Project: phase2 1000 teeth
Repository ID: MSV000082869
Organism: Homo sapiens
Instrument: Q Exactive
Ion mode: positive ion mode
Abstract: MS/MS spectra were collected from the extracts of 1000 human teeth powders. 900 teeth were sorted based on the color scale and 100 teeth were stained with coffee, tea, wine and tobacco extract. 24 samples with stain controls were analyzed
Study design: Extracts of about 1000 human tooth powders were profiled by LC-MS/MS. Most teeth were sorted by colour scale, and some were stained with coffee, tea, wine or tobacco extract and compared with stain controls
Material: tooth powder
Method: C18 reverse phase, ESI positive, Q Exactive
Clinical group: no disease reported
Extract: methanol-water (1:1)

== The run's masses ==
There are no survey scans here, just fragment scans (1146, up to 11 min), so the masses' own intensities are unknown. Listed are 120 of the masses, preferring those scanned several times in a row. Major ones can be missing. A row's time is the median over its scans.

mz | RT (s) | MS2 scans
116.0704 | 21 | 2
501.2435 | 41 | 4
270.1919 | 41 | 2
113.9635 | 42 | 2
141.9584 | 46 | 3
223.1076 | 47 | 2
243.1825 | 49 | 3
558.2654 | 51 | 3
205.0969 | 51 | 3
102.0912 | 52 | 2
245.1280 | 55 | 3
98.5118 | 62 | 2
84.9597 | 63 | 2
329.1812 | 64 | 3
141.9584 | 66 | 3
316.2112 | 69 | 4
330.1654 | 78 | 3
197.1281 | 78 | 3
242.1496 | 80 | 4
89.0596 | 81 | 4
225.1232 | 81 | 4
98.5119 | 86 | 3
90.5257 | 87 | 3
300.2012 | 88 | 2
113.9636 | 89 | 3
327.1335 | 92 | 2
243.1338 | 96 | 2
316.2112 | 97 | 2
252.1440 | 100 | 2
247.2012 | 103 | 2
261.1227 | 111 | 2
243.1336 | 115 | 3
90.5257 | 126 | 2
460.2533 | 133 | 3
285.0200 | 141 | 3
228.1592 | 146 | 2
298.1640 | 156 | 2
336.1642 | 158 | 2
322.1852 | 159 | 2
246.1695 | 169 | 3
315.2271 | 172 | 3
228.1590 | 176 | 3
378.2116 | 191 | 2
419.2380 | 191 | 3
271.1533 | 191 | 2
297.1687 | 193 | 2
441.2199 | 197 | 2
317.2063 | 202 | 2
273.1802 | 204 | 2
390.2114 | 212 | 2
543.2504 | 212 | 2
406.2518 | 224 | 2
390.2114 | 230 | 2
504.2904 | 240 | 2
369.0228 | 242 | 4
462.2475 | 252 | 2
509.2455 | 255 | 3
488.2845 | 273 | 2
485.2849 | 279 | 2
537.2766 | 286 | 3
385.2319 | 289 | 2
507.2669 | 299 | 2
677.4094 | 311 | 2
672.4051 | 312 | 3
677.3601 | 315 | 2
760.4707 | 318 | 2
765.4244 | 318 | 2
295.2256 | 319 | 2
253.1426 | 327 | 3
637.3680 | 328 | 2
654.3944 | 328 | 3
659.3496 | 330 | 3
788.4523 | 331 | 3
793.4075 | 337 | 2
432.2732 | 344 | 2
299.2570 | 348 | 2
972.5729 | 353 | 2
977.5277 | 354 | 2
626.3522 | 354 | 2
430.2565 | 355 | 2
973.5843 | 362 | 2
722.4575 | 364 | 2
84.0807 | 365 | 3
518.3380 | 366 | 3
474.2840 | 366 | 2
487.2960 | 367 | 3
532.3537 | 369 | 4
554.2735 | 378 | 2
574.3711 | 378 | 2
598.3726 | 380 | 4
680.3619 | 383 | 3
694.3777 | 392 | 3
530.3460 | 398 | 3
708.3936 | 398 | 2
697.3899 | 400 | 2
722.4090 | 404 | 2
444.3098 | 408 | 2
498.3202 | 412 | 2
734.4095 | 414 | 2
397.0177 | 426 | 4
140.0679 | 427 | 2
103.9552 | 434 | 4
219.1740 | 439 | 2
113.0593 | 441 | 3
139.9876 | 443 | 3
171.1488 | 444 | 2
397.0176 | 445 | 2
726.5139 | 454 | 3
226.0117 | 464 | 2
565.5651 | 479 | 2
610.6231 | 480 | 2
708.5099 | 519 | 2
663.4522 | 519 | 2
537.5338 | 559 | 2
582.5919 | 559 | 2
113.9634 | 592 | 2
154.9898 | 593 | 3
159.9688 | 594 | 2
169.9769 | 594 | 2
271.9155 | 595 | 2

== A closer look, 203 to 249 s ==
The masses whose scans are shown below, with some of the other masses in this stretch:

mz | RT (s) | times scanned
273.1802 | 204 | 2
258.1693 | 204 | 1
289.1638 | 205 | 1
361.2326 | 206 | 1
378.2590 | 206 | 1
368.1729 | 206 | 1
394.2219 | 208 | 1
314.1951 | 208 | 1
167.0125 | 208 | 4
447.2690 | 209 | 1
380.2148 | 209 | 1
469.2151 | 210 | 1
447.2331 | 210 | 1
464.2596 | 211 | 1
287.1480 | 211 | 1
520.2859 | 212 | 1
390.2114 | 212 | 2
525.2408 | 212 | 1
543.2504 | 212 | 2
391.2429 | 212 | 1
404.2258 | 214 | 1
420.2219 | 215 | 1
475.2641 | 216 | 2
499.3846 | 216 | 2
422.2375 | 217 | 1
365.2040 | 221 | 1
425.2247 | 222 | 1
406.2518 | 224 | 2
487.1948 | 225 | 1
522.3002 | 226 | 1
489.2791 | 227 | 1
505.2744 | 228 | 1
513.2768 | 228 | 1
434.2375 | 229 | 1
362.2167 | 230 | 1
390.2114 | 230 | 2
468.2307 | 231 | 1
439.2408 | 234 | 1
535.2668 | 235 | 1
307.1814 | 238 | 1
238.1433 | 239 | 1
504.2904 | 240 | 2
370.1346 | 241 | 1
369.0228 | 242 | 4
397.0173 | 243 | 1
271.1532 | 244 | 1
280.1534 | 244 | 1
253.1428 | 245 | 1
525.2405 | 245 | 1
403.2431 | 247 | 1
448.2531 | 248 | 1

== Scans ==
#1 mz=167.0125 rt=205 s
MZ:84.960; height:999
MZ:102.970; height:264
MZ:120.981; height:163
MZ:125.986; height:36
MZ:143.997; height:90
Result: Likely inorganic or metal-containing ion. Confidence 0.80.

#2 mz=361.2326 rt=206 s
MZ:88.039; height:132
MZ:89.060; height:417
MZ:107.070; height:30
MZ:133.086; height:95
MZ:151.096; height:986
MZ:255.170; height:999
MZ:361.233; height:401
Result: Ranked ion formulas (unconfirmed): C17H33N2O6+ 0.83. The first would be C17H32N2O6 as [M+H]+. If C17H33N2O6+: peaks explained: 255.170 C13H23N2O3+, 151.096 C6H15O4+, 133.086 C6H13O3+, 89.060 C4H9O2+, 88.039 C3H6NO2+.

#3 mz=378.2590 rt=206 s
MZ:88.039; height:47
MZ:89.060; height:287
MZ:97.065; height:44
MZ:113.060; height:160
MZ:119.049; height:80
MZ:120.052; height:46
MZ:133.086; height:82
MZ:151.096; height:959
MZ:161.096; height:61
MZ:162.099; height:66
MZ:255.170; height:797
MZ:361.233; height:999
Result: Ranked ion formulas (unconfirmed): C17H36N3O6+ 0.77. The first would be C17H35N3O6 as [M+H]+. If C17H36N3O6+: assigned ions: 361.233 C17H33N2O6+, 161.096 C11H13O+, 151.096 C6H15O4+, 133.086 C6H13O3+, 119.049 C8H7O+, 113.060 C6H9O2+, 97.065 C6H9O+, 89.060 C4H9O2+, 88.039 C3H6NO2+. Mass differences fit NH3 to 361.233.

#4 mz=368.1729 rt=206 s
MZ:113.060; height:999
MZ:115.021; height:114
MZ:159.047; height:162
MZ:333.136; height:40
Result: Ranked ion formulas (unconfirmed): C15H30NO7S+ 0.80. If C15H30NO7S+: assigned product ions: 159.047 C7H11O2S+, 115.021 C5H7OS+, 113.060 C6H9O2+.

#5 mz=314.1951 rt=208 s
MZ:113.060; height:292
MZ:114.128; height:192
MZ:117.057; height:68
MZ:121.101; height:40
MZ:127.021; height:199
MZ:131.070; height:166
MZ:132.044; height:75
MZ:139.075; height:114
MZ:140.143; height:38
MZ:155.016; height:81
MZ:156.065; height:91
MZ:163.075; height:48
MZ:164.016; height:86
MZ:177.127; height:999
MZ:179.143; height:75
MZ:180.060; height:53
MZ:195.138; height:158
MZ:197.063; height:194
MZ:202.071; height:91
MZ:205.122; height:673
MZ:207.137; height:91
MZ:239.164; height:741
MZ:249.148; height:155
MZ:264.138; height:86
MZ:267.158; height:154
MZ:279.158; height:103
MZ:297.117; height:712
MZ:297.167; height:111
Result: Ion C16H28NO5+, likely [M+NH4]+ of C16H24O5; structure open. Confidence 0.83.
Assigned peaks: 279.158: C16H23O4+ (H2O + NH3 lost) | 267.158: C15H23O4+ (CH5NO lost) | 249.148: C15H21O3+ | 239.164: C14H23O3+ (C2H5NO2 lost) | 207.137: C13H19O2+ | 205.122: C13H17O2+ | 202.071: C8H12NO5+ | 195.138: C12H19O2+ | 179.143: C12H19O+ | 177.127: C12H17O+ | 163.075: C10H11O2+ | 156.065: C7H10NO3+ | 139.075: C8H11O2+ | 131.070: C6H11O3+ | 113.060: C6H9O2+

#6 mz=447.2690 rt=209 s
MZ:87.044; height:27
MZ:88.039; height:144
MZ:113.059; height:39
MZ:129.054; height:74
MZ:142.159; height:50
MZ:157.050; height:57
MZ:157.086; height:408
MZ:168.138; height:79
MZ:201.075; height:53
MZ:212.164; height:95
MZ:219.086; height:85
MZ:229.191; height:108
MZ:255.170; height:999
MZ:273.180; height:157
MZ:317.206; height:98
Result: Ion C21H39N2O8+, likely [M+H]+ of C21H38N2O8; structure open. Confidence 0.81. Class: Carboxylic acids and derivatives.
Assigned peaks: 317.206: C15H29N2O5+ | 273.180: C13H25N2O4+ | 255.170: C13H23N2O3+ | 229.191: C12H25N2O2+ | 219.086: C9H15O6+ | 212.164: C12H22NO2+ | 201.075: C9H13O5+ | 168.138: C10H18NO+ | 157.086: C8H13O3+ | 157.050: C7H9O4+ | 142.159: C9H20N+ | 129.054: C6H9O3+ | 88.039: C3H6NO2+

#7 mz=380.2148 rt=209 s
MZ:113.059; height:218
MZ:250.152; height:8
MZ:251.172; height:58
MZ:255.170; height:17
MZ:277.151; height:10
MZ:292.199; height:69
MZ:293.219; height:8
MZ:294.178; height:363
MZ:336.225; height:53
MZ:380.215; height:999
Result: Ion formula probably C17H31N3NaO5+. Confidence 0.68.
Assigned peaks: 380.215: precursor | 336.225: C16H31N3NaO3+ (CO2 lost) | 294.178: C13H25N3NaO3+ (C4H6O2 lost) | 292.199: C14H27N3NaO2+ (C3H4O3 lost) | 255.170: C13H23N2O3+ | 251.172: C12H24N2NaO2+ | 113.059: C6H9O2+

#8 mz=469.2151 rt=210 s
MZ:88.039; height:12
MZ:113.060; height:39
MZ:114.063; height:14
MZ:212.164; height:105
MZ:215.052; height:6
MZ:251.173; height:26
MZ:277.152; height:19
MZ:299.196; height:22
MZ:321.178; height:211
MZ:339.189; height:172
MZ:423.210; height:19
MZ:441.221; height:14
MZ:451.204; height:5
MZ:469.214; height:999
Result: Ion C20H34N2NaO9+, likely [M+Na]+ of C20H34N2O9; structure open. Confidence 0.87. Class: Carboxylic acids and derivatives.
Assigned peaks: 469.214: precursor | 441.221: C19H34N2NaO8+ (CO lost) | 423.210: C19H32N2NaO7+ (CH2O2 lost) | 339.189: C15H28N2NaO5+ | 321.178: C15H26N2NaO4+ | 299.196: C15H27N2O4+ | 277.152: C13H22N2NaO3+ | 251.173: C12H24N2NaO2+ | 212.164: C12H22NO2+ | 113.060: C6H9O2+ | 88.039: C3H6NO2+

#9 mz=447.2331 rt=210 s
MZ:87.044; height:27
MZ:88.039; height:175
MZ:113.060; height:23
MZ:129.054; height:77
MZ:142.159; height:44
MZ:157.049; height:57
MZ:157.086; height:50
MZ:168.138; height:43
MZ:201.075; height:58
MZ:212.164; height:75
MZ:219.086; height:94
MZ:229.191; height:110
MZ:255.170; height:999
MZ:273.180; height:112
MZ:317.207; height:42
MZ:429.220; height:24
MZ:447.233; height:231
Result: Appears at about the same time as scan 8, and together they fit one molecule, C20H34N2O9, as [M+Na]+ there and [M+H]+ here. So this ion is probably C20H35N2O9+.
Assigned peaks: 447.233: precursor | 317.207: C15H29N2O5+ | 273.180: C13H25N2O4+ | 255.170: C13H23N2O3+ | 229.191: C12H25N2O2+ | 219.086: C9H15O6+ | 212.164: C12H22NO2+ | 201.075: C9H13O5+ | 168.138: C10H18NO+ | 157.086: C8H13O3+ | 157.049: C7H9O4+ | 142.159: C9H20N+ | 129.054: C6H9O3+ | 88.039: C3H6NO2+

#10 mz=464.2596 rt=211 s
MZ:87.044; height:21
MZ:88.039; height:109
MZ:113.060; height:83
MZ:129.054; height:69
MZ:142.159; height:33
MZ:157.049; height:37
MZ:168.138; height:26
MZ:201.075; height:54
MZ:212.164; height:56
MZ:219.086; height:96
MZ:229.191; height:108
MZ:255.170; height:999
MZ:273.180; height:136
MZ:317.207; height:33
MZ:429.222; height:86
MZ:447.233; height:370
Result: Comes out with scan 8, and the two masses fit one molecule, C20H34N2O9, as [M+Na]+ there and [M+NH4]+ here. The ion is then C20H38N3O9+.
Assigned peaks: 447.233: C20H35N2O9+ (NH3 lost) | 429.222: C20H33N2O8+ (H2O + NH3 lost) | 273.180: C13H25N2O4+ | 255.170: C13H23N2O3+ | 229.191: C12H25N2O2+ | 219.086: C9H15O6+ | 212.164: C12H22NO2+ | 201.075: C9H13O5+ | 129.054: C6H9O3+ | 113.060: C6H9O2+ | 88.039: C3H6NO2+

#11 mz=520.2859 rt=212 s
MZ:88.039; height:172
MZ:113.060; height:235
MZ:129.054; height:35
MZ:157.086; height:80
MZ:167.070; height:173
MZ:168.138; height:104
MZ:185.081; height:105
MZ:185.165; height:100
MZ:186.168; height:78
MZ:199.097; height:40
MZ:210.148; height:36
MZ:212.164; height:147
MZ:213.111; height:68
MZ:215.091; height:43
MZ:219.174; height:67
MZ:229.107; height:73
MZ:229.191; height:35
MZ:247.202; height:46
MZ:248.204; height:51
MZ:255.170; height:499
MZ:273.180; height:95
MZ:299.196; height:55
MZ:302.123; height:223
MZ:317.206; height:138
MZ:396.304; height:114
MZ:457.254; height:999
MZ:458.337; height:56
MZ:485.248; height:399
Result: Ranked ion formulas (unconfirmed): C23H42N3O10+ 0.15. Mass differences fit H2O + NH3 to 485.248, C8H13NO5 to 317.206. Fragments with one fitting formula: 168.138 C10H18NO+, 157.086 C8H13O3+, 113.060 C6H9O2+, 88.039 C3H6NO2+.

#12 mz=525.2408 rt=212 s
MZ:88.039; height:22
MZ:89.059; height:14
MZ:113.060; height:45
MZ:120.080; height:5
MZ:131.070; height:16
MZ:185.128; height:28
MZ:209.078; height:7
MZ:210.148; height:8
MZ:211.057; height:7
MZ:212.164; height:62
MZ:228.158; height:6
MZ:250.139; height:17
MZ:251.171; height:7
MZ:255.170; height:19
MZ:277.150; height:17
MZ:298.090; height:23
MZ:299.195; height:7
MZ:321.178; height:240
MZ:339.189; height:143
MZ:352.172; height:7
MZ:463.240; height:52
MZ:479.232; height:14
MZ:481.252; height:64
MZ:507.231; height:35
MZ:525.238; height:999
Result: Ranked ion formulas (unconfirmed): C23H38N2NaO10+ 0.82. The first would be C23H38N2O10 as [M+Na]+. If C23H38N2NaO10+: peaks explained: 507.231 C23H36N2NaO9+, 481.252 C22H38N2NaO8+, 463.240 C22H36N2NaO7+, 339.189 C15H28N2NaO5+, 321.178 C15H26N2NaO4+, 298.090 C11H17NNaO7+, 255.170 C13H23N2O3+, 212.164 C12H22NO2+, 185.128 C9H17N2O2+, 131.070 C6H11O3+, 113.060 C6H9O2+, 89.059 C4H9O2+, 88.039 C3H6NO2+. Mass differences fit H2O to 507.231, CO2 to 481.252.

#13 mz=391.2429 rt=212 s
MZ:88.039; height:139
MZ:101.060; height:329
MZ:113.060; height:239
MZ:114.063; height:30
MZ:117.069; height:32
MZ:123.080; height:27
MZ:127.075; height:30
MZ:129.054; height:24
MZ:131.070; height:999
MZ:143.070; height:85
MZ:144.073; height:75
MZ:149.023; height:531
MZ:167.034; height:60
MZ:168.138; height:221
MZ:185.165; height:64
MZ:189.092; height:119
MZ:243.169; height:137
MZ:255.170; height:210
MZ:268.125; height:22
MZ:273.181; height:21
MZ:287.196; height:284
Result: Fragments with one fitting formula: 168.138 C10H18NO+, 143.070 C7H11O3+, 131.070 C6H11O3+, 113.060 C6H9O2+, 101.060 C5H9O2+, 88.039 C3H6NO2+.

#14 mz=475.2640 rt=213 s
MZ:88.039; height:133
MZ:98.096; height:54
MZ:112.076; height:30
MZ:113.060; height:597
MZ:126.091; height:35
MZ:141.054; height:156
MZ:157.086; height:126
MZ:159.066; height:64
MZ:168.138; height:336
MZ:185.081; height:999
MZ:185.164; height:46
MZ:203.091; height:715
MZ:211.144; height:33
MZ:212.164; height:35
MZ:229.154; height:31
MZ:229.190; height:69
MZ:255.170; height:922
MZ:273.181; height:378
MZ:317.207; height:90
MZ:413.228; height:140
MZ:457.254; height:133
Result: Ion formula probably C22H39N2O9+. Confidence 0.51.
Assigned peaks: 457.254: C22H37N2O8+ (H2O lost) | 413.228: C20H33N2O7+ (C2H6O2 lost) | 317.207: C15H29N2O5+ | 273.181: C13H25N2O4+ | 255.170: C13H23N2O3+ | 229.190: C12H25N2O2+ | 203.091: C9H15O5+ | 185.164: C10H21N2O+ | 185.081: C9H13O4+ | 168.138: C10H18NO+ | 159.066: C7H11O4+ | 157.086: C8H13O3+ | 141.054: C7H9O3+ | 113.060: C6H9O2+ | 98.096: C6H12N+ | 88.039: C3H6NO2+

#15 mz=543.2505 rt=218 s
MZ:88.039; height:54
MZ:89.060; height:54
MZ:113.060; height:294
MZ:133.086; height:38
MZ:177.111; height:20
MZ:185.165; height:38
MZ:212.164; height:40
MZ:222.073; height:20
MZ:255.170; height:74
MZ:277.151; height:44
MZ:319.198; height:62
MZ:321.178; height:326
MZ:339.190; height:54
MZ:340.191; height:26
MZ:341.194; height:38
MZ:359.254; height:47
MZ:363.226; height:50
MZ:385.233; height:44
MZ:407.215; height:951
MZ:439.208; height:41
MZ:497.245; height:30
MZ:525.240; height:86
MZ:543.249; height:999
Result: Ranked ion formulas (unconfirmed): C20H39N4O13+ 0.09. Fragments with one fitting formula: 113.060 C6H9O2+, 89.060 C4H9O2+, 88.039 C3H6NO2+.

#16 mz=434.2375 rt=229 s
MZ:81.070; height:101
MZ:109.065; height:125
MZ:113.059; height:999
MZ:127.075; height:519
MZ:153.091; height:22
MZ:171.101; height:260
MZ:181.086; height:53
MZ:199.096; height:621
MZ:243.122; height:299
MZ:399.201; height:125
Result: Ion C20H36NO9+, likely [M+NH4]+ of C20H32O9; structure open. Confidence 0.93. Class: Carboxylic acids and derivatives.
Assigned peaks: 399.201: C20H31O8+ (H2O + NH3 lost) | 243.122: C12H19O5+ | 199.096: C10H15O4+ | 181.086: C10H13O3+ | 171.101: C9H15O3+ | 127.075: C7H11O2+ | 113.059: C6H9O2+ | 109.065: C7H9O+ | 81.070: C6H9+

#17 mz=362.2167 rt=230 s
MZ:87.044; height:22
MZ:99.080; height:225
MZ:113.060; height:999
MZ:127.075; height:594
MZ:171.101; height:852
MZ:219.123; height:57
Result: Composition C17H32NO7+; not identified further. Confidence 1.00.
Assigned peaks: 219.123: C10H19O5+ | 171.101: C9H15O3+ | 127.075: C7H11O2+ | 113.060: C6H9O2+ | 99.080: C6H11O+

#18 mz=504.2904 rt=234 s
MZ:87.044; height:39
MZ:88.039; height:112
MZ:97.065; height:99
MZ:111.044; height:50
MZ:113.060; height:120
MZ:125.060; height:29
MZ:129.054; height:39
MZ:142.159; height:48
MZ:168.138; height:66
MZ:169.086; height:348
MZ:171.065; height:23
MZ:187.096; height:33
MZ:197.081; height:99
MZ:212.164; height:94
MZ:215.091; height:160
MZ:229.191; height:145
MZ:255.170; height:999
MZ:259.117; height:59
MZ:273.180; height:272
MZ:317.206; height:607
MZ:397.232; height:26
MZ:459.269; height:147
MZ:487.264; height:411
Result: Ion formula probably C23H42N3O9+. Confidence 0.79.
Assigned peaks: 487.264: C23H39N2O9+ (NH3 lost) | 459.269: C22H39N2O8+ (CH3NO lost) | 317.206: C15H29N2O5+ | 273.180: C13H25N2O4+ | 259.117: C12H19O6+ | 255.170: C13H23N2O3+ | 229.191: C12H25N2O2+ | 215.091: C10H15O5+ | 212.164: C12H22NO2+ | 197.081: C10H13O4+ | 169.086: C9H13O3+ | 168.138: C10H18NO+ | 142.159: C9H20N+ | 113.060: C6H9O2+ | 111.044: C6H7O2+ | 97.065: C6H9O+ | 88.039: C3H6NO2+

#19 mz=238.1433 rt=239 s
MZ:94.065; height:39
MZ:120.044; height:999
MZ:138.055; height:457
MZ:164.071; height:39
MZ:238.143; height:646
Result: Ion C13H20NO3+, likely [M+H]+ of C13H19NO3; structure open. Confidence 1.00. Class: Benzene and substituted derivatives.
Possible structures for C13H19NO3 [M+H]+ (probability): 2-butoxyethyl 4-aminobenzoate, CCCCOCCOC(=O)c1ccc(N)cc1, p=25% | none of these, p=75%
Assigned peaks: 238.143: precursor | 138.055: C7H8NO2+ | 120.044: C7H6NO+

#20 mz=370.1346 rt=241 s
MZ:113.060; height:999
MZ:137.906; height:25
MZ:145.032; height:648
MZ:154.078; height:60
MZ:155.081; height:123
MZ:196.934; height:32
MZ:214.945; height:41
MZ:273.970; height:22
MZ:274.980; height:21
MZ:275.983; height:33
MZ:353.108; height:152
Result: Ranked ion formulas (unconfirmed): C17H25ClN3O2S+ 0.15. Mass differences fit NH3 to 353.108. Fragments with one fitting formula: 113.060 C6H9O2+.

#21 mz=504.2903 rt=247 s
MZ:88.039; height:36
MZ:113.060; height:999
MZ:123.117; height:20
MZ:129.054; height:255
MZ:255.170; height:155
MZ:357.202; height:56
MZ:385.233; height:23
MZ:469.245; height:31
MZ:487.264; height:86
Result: Composition C23H42N3O9+; not identified further. Confidence 1.00. Class: Carboxylic acids and derivatives.
Assigned peaks: 487.264: C23H39N2O9+ (NH3 lost) | 357.202: C17H29N2O6+ | 255.170: C13H23N2O3+ | 129.054: C6H9O3+ | 113.060: C6H9O2+

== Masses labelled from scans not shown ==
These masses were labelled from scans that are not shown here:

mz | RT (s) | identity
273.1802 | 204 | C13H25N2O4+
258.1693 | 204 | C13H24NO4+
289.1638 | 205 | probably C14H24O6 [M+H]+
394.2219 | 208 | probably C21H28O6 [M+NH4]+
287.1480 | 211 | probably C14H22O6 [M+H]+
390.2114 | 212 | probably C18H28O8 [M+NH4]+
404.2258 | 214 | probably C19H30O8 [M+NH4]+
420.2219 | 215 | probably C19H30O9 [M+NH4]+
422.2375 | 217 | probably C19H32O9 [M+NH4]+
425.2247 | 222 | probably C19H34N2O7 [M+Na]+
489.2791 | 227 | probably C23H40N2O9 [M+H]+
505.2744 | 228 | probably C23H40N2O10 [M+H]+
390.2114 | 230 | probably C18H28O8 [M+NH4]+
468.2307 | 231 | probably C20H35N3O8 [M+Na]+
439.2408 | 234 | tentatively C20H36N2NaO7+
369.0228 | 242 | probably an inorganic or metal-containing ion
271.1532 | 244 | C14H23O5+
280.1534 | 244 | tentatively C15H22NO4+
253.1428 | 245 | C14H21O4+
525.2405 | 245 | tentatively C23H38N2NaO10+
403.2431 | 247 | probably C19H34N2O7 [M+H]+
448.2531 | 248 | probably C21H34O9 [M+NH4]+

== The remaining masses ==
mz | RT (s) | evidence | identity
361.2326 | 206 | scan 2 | no label
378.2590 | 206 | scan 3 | no label
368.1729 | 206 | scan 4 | no label
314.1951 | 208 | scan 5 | probably C16H24O5 [M+NH4]+
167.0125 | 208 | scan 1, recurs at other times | probably an inorganic or metal-containing ion (perhaps background, or a peak's tail)
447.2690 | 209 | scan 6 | probably C21H38N2O8 [M+H]+
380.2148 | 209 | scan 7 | tentatively C17H31N3NaO5+
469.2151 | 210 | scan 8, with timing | probably [M+Na]+ of the molecule that gives 447.2331 (C20H34N2O9)
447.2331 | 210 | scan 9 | probably C20H34N2O9 [M+H]+
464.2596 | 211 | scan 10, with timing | probably [M+NH4]+ of the molecule that gives 447.2331 (C20H34N2O9)
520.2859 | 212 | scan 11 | no label
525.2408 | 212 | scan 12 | no label
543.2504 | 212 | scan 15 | no label
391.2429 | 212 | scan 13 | no label
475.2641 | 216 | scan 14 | tentatively C22H39N2O9+
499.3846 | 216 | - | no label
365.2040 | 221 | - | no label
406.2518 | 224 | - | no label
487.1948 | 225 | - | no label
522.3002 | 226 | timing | probably [M+NH4]+ of the molecule that gives 505.2744 (C23H40N2O10)
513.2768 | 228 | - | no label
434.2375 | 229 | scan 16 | probably C20H32O9 [M+NH4]+
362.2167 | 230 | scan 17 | C17H32NO7+
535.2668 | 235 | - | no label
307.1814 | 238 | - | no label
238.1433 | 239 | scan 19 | probably C13H19NO3 [M+H]+
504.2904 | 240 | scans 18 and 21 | tentatively C23H42N3O9+
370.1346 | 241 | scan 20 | no label
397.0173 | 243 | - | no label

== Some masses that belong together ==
- At 210 s, 3 masses probably come from one molecule, C20H34N2O9: 447.2331 [M+H]+, 469.2151 [M+Na]+ and 464.2596 [M+NH4]+.
- At 228 s, 2 masses probably come from one molecule, C23H40N2O10: 505.2744 [M+H]+ and 522.3002 [M+NH4]+.